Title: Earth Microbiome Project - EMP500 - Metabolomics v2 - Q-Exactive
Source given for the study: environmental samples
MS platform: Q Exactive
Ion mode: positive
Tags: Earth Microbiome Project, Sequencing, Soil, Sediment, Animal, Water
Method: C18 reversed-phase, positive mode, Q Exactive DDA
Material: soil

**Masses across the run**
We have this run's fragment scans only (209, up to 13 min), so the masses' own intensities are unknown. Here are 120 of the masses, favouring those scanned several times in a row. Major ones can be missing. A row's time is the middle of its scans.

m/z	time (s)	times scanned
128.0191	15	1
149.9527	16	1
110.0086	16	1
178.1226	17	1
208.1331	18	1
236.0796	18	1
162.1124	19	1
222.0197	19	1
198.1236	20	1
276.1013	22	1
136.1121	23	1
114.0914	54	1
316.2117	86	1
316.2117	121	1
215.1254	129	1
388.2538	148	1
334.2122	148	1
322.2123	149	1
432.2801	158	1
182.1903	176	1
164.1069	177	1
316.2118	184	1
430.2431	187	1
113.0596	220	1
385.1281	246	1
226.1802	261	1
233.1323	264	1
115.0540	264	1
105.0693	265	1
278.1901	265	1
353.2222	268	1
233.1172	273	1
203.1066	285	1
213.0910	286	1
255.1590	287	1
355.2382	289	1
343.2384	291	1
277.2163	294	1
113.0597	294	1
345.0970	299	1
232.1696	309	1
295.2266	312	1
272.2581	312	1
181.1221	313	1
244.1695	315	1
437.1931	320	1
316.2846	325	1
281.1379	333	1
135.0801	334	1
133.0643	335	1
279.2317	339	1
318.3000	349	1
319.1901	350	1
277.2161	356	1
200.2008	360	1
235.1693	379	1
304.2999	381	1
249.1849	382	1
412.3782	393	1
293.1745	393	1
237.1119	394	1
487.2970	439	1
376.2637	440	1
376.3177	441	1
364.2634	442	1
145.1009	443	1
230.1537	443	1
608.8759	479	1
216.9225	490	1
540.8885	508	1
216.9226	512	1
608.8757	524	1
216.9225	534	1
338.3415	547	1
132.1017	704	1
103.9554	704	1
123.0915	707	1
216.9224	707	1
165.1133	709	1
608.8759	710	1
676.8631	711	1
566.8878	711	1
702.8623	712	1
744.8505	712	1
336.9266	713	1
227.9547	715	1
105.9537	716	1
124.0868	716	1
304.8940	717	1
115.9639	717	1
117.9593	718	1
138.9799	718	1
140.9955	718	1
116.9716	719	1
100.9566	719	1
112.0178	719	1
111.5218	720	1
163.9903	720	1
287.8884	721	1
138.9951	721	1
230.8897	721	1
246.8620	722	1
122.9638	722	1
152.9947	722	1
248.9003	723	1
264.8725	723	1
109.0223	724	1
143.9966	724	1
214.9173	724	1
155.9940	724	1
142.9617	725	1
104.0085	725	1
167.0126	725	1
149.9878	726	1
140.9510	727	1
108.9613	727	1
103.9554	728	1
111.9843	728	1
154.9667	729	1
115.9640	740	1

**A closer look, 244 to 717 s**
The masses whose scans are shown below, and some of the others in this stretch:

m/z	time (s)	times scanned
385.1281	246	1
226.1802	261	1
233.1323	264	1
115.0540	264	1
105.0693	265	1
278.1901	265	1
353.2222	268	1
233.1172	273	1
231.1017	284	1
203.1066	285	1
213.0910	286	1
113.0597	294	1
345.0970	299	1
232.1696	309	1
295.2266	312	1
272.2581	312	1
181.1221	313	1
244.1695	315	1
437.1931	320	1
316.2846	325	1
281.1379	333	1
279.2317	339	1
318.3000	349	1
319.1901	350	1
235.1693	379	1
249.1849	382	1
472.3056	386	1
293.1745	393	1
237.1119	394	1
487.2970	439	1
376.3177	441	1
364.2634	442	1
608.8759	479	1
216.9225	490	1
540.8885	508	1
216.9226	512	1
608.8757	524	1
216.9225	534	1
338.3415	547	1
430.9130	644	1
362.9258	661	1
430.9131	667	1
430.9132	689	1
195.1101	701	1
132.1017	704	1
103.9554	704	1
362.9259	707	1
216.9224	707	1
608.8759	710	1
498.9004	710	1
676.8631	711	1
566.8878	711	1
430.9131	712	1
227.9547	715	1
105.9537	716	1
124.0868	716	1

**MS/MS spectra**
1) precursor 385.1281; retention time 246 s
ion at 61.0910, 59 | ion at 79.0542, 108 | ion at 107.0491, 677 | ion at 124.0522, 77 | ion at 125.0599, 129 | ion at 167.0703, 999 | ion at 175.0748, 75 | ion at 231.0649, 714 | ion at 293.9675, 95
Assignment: C21H21O7+; most likely C21H20O7 as [M+H]+. No structure assigned. Estimated probability 0.90.
Chance of each structure for C21H20O7 [M+H]+:
4'-Demethyldeoxypodophyllotoxin, COc1cc(C2c3cc4c(cc3CC3COC(=O)C32)OCO4)cc(OC)c1O, p=0.06
COc1cc(C2Oc3cc4c(cc3O2)CC2C(=O)OCC2C4)cc(OC)c1O, p=0.04
none of these, p=0.90
Peak formulas, by exact mass:
231.0649 = C13H11O4+
175.0748 = C11H11O2+
167.0703 = C9H11O3+
125.0599 = C7H9O2+
107.0491 = C7H7O+
79.0542 = C6H7+

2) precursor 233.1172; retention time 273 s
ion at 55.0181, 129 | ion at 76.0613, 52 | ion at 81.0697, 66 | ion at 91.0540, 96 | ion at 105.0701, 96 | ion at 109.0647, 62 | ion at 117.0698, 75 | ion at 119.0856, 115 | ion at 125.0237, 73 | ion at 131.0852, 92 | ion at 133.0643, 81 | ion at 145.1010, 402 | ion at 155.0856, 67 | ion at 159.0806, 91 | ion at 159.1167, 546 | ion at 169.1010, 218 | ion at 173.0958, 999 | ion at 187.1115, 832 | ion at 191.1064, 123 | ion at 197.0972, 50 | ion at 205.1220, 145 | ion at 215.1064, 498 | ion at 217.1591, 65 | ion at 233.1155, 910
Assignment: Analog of Terrecyclic Acid (C=C1C(=O)CC2C3CCC(C(=O)O)C12CC3(C)C); mass difference -16.0313, -CH4. (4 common, 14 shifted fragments) Ion C14H17O3+, neutral C14H16O3. The formula is firmer than the structure.
Peak formulas, by exact mass:
233.1155 = precursor
215.1064 = C14H15O2+ loss of H2O
205.1220 = C13H17O2+ loss of CO
191.1064 = C12H15O2+ loss of C2H2O
187.1115 = C13H15O+ loss of CH2O2
173.0958 = C12H13O+ loss of C2H4O2
169.1010 = C13H13+ loss of CH2O2 + H2O
159.1167 = C12H15+ loss of C2H2O3
159.0806 = C11H11O+ loss of C3H6O2
155.0856 = C12H11+ loss of C2H6O3
145.1010 = C11H13+ loss of C3H4O3
133.0643 = C9H9O+
131.0852 = C10H11+
119.0856 = C9H11+
117.0698 = C9H9+
109.0647 = C7H9O+
105.0701 = C8H9+
91.0540 = C7H7+

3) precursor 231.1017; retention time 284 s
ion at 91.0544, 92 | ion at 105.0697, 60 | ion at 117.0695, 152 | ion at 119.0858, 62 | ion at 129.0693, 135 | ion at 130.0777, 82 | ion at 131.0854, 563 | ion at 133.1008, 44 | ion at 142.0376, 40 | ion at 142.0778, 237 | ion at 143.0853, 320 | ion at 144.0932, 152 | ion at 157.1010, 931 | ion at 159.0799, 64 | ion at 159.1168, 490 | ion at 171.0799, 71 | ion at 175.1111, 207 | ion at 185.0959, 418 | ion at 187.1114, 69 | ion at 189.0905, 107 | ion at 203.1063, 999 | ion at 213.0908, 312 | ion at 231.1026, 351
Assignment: Composition C14H15O3+; not identified further. Estimated probability 1.00.
Peak formulas, by exact mass:
231.1026 = precursor
213.0908 = C14H13O2+ loss of H2O
203.1063 = C13H15O2+ loss of CO
189.0905 = C12H13O2+ loss of C2H2O
187.1114 = C13H15O+ loss of CO2
185.0959 = C13H13O+ loss of CH2O2
175.1111 = C12H15O+ loss of C2O2
171.0799 = C12H11O+ loss of C2H4O2
159.1168 = C12H15+ loss of C2O3
159.0799 = C11H11O+ loss of C3H4O2
157.1010 = C12H13+ loss of C2H2O3
144.0932 = C11H12+•
143.0853 = C11H11+ loss of C3H4O3
142.0778 = C11H10+•
133.1008 = C10H13+ loss of C4H2O3
131.0854 = C10H11+
129.0693 = C10H9+
119.0858 = C9H11+
117.0695 = C9H9+
105.0697 = C8H9+
91.0544 = C7H7+

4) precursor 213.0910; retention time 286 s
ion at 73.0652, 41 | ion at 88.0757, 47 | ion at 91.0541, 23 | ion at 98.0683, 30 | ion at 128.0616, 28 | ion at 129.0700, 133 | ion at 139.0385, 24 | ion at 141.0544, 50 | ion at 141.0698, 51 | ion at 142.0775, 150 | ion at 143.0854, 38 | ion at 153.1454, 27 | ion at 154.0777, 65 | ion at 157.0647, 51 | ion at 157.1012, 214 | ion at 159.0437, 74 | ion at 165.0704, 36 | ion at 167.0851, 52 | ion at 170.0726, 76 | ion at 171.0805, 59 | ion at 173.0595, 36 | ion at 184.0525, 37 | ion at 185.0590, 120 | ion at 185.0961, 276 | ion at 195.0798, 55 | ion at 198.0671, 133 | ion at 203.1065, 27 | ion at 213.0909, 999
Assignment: Composition C14H13O2+; not identified further. Estimated probability 1.00.
Peak formulas, by exact mass:
213.0909 = precursor
198.0671 = C13H10O2+•
195.0798 = C14H11O+ loss of H2O
185.0961 = C13H13O+ loss of CO
185.0590 = C12H9O2+ loss of C2H4
184.0525 = C12H8O2+•
173.0595 = C11H9O2+ loss of C3H4
171.0805 = C12H11O+ loss of C2H2O
170.0726 = C12H10O+•
167.0851 = C13H11+ loss of CH2O2
165.0704 = C13H9+ loss of CH4O2
159.0437 = C10H7O2+ loss of C4H6
157.1012 = C12H13+ loss of C2O2
157.0647 = C11H9O+ loss of C3H4O
154.0777 = C12H10+•
143.0854 = C11H11+ loss of C3H2O2
142.0775 = C11H10+•
141.0698 = C11H9+ loss of C3H4O2
129.0700 = C10H9+ loss of C4H4O2
128.0616 = C10H8+•
91.0541 = C7H7+

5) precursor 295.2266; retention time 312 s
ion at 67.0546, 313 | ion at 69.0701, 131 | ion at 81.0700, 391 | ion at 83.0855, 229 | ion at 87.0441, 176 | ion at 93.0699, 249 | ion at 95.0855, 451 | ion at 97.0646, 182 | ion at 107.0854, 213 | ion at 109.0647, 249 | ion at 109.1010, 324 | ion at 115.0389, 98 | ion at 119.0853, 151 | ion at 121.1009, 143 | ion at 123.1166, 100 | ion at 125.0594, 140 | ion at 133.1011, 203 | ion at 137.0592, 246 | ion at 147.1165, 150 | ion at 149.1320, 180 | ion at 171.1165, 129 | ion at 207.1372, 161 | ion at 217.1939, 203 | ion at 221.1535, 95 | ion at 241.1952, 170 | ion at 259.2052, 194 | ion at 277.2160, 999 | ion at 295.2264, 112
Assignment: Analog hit: FA 18:3 | [M+H-H2O]+ | delta +34.0055 | +H2O2. (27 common, 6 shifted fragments) That gives C18H31O3+. The formula is firmer than the structure.
Peak formulas, by exact mass:
295.2264 = precursor
277.2160 = C18H29O2+ loss of H2O
221.1535 = C14H21O2+ loss of C4H10O
217.1939 = C16H25+ loss of C2H6O3
207.1372 = C13H19O2+ loss of C5H12O
149.1320 = C11H17+
147.1165 = C11H15+
133.1011 = C10H13+
125.0594 = C7H9O2+
123.1166 = C9H15+
121.1009 = C9H13+
119.0853 = C9H11+
109.1010 = C8H13+
109.0647 = C7H9O+
107.0854 = C8H11+
97.0646 = C6H9O+
95.0855 = C7H11+
93.0699 = C7H9+
83.0855 = C6H11+
81.0700 = C6H9+
69.0701 = C5H9+
67.0546 = C5H7+

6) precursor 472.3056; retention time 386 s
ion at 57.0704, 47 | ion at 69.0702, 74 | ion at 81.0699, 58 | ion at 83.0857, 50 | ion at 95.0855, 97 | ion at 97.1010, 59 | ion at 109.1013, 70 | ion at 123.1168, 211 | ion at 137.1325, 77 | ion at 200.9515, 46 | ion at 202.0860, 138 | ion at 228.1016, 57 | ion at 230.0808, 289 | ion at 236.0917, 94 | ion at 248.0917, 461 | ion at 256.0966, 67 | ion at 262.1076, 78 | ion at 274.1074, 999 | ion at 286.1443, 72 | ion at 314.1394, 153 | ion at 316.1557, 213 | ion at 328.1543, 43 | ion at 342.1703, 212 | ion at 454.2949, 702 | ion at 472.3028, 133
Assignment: Composition C28H42NO5+; not identified further. Estimated probability 1.00.
Peak formulas, by exact mass:
472.3028 = precursor
454.2949 = C28H40NO4+ loss of H2O
342.1703 = C20H24NO4+
328.1543 = C19H22NO4+
314.1394 = C18H20NO4+
286.1443 = C17H20NO3+
274.1074 = C15H16NO4+
262.1076 = C14H16NO4+
256.0966 = C15H14NO3+
248.0917 = C13H14NO4+
236.0917 = C12H14NO4+
230.0808 = C13H12NO3+
228.1016 = C14H14NO2+
202.0860 = C12H12NO2+
137.1325 = C10H17+
123.1168 = C9H15+
109.1013 = C8H13+
97.1010 = C7H13+
95.0855 = C7H11+
83.0857 = C6H11+
81.0699 = C6H9+
69.0702 = C5H9+
57.0704 = C4H9+

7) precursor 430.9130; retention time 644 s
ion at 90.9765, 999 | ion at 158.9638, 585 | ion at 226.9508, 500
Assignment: Likely salt cluster ion. Estimated probability 0.84.

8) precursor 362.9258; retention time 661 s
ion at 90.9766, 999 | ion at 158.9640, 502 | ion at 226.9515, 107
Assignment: Likely salt cluster ion. Estimated probability 0.94.

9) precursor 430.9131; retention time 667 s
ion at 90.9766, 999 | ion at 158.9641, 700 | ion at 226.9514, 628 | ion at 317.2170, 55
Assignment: Likely salt cluster ion. Estimated probability 0.84.

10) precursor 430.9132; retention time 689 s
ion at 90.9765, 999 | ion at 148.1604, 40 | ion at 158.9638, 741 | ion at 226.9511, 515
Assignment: Likely salt cluster ion. Estimated probability 0.84.

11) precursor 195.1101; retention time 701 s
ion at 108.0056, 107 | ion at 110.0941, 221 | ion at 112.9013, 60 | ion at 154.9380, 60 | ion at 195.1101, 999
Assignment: Ion formula probably C8H16N2NaO2+. Estimated probability 0.67.
Peak formulas, by exact mass:
195.1101 = precursor
110.0941 = C5H13NNa+ loss of C3H3NO2
108.0056 = C3H3NNaO2+ loss of C5H13N

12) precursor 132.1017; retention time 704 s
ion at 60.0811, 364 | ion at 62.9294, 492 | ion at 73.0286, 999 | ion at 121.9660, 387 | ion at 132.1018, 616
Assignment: C6H14NO2+; most likely C6H14NO2 as [M]+. No structure assigned. Estimated probability 0.80. Likely class: Organonitrogen compounds.
Chance of each structure:
2-formyloxyethyl(trimethyl)azanium, C[N+](C)(C)CCOC=O as [M]+, p=0.44
Beta-alanine betaine, C[N+](C)(C)CCC(=O)[O-] as [M+H]+, p=0.11
none of these, p=0.45
Peak formulas, by exact mass:
132.1018 = precursor
73.0286 = C3H5O2+ loss of C3H9N
60.0811 = C3H10N+ loss of C3H4O2

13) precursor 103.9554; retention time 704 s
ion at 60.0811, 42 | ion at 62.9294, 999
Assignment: Likely inorganic or metal-containing ion. This scan alone may not settle the call. Estimated probability 0.78.

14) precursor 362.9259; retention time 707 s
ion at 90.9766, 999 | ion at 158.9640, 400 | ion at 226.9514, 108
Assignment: Likely salt cluster ion. Estimated probability 0.94.

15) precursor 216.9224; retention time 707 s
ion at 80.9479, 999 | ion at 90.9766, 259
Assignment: Reads as salt cluster ion (C2H2O4ClNa4+). Estimated probability 0.97.

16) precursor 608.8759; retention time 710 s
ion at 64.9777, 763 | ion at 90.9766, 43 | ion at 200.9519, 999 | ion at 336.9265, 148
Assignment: Likely inorganic or metal-containing ion. Estimated probability 0.80.

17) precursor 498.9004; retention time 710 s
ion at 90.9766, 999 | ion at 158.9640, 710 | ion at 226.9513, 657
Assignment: Likely salt cluster ion. Estimated probability 0.96.

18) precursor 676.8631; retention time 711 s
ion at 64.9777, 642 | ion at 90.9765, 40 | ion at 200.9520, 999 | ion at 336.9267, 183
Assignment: Likely inorganic or metal-containing ion. Estimated probability 0.80.

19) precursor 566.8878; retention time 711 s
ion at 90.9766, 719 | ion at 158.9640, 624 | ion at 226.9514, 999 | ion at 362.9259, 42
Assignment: Likely salt cluster ion. Estimated probability 0.80.

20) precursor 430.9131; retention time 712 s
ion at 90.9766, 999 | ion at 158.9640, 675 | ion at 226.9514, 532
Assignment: Likely salt cluster ion. Estimated probability 0.84.

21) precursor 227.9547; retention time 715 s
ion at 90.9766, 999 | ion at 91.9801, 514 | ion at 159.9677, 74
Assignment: Likely inorganic or metal-containing ion. Estimated probability 0.80.

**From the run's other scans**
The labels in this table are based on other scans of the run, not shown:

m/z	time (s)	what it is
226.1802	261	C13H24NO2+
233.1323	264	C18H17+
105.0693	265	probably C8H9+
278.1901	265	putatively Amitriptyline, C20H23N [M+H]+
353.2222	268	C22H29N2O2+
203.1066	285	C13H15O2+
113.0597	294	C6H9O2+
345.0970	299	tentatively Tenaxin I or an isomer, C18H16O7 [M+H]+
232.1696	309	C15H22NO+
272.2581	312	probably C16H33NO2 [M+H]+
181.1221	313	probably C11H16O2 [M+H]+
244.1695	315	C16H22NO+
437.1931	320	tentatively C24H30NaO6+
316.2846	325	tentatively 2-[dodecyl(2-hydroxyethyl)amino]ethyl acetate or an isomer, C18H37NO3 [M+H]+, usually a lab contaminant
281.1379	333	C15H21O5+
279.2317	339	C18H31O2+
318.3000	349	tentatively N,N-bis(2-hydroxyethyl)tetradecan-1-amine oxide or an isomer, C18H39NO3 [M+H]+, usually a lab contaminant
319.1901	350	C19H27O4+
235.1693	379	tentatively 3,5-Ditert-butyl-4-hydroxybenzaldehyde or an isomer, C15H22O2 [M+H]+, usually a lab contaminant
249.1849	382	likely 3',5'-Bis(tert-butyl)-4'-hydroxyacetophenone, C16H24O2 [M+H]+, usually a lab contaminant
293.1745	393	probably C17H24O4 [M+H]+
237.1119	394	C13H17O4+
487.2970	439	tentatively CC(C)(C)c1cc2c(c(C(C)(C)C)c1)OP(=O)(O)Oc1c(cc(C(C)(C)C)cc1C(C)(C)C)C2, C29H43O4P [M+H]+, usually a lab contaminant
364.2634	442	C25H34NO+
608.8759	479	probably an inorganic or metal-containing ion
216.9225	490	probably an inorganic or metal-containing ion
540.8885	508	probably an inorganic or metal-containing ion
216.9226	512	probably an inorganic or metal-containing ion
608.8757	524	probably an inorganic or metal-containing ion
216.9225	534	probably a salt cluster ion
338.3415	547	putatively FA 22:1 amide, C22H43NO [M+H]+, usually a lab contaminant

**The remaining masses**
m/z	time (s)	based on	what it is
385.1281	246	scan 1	probably C21H20O7 [M+H]+
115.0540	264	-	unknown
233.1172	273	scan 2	C14H17O3+
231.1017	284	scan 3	C14H15O3+
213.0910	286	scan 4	C14H13O2+
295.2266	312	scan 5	C18H31O3+
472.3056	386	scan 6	C28H42NO5+
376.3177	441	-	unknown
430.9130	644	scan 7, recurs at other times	probably a salt cluster ion (perhaps background, or a peak's tail)
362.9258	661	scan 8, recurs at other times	probably a salt cluster ion (perhaps background, or a peak's tail)
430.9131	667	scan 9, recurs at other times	probably a salt cluster ion (perhaps background, or a peak's tail)
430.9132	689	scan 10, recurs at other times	probably a salt cluster ion (perhaps background, or a peak's tail)
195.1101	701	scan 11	tentatively C8H16N2NaO2+
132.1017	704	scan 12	probably C6H14NO2 [M]+
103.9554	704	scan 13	probably an inorganic or metal-containing ion
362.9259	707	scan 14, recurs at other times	probably a salt cluster ion (perhaps background, or a peak's tail)
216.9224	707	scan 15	probably a salt cluster ion
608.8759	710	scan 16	probably an inorganic or metal-containing ion
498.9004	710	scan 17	probably a salt cluster ion
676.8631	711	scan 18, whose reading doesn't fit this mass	unknown
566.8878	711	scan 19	probably a salt cluster ion
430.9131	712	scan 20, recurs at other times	probably a salt cluster ion (perhaps background, or a peak's tail)
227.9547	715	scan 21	probably an inorganic or metal-containing ion
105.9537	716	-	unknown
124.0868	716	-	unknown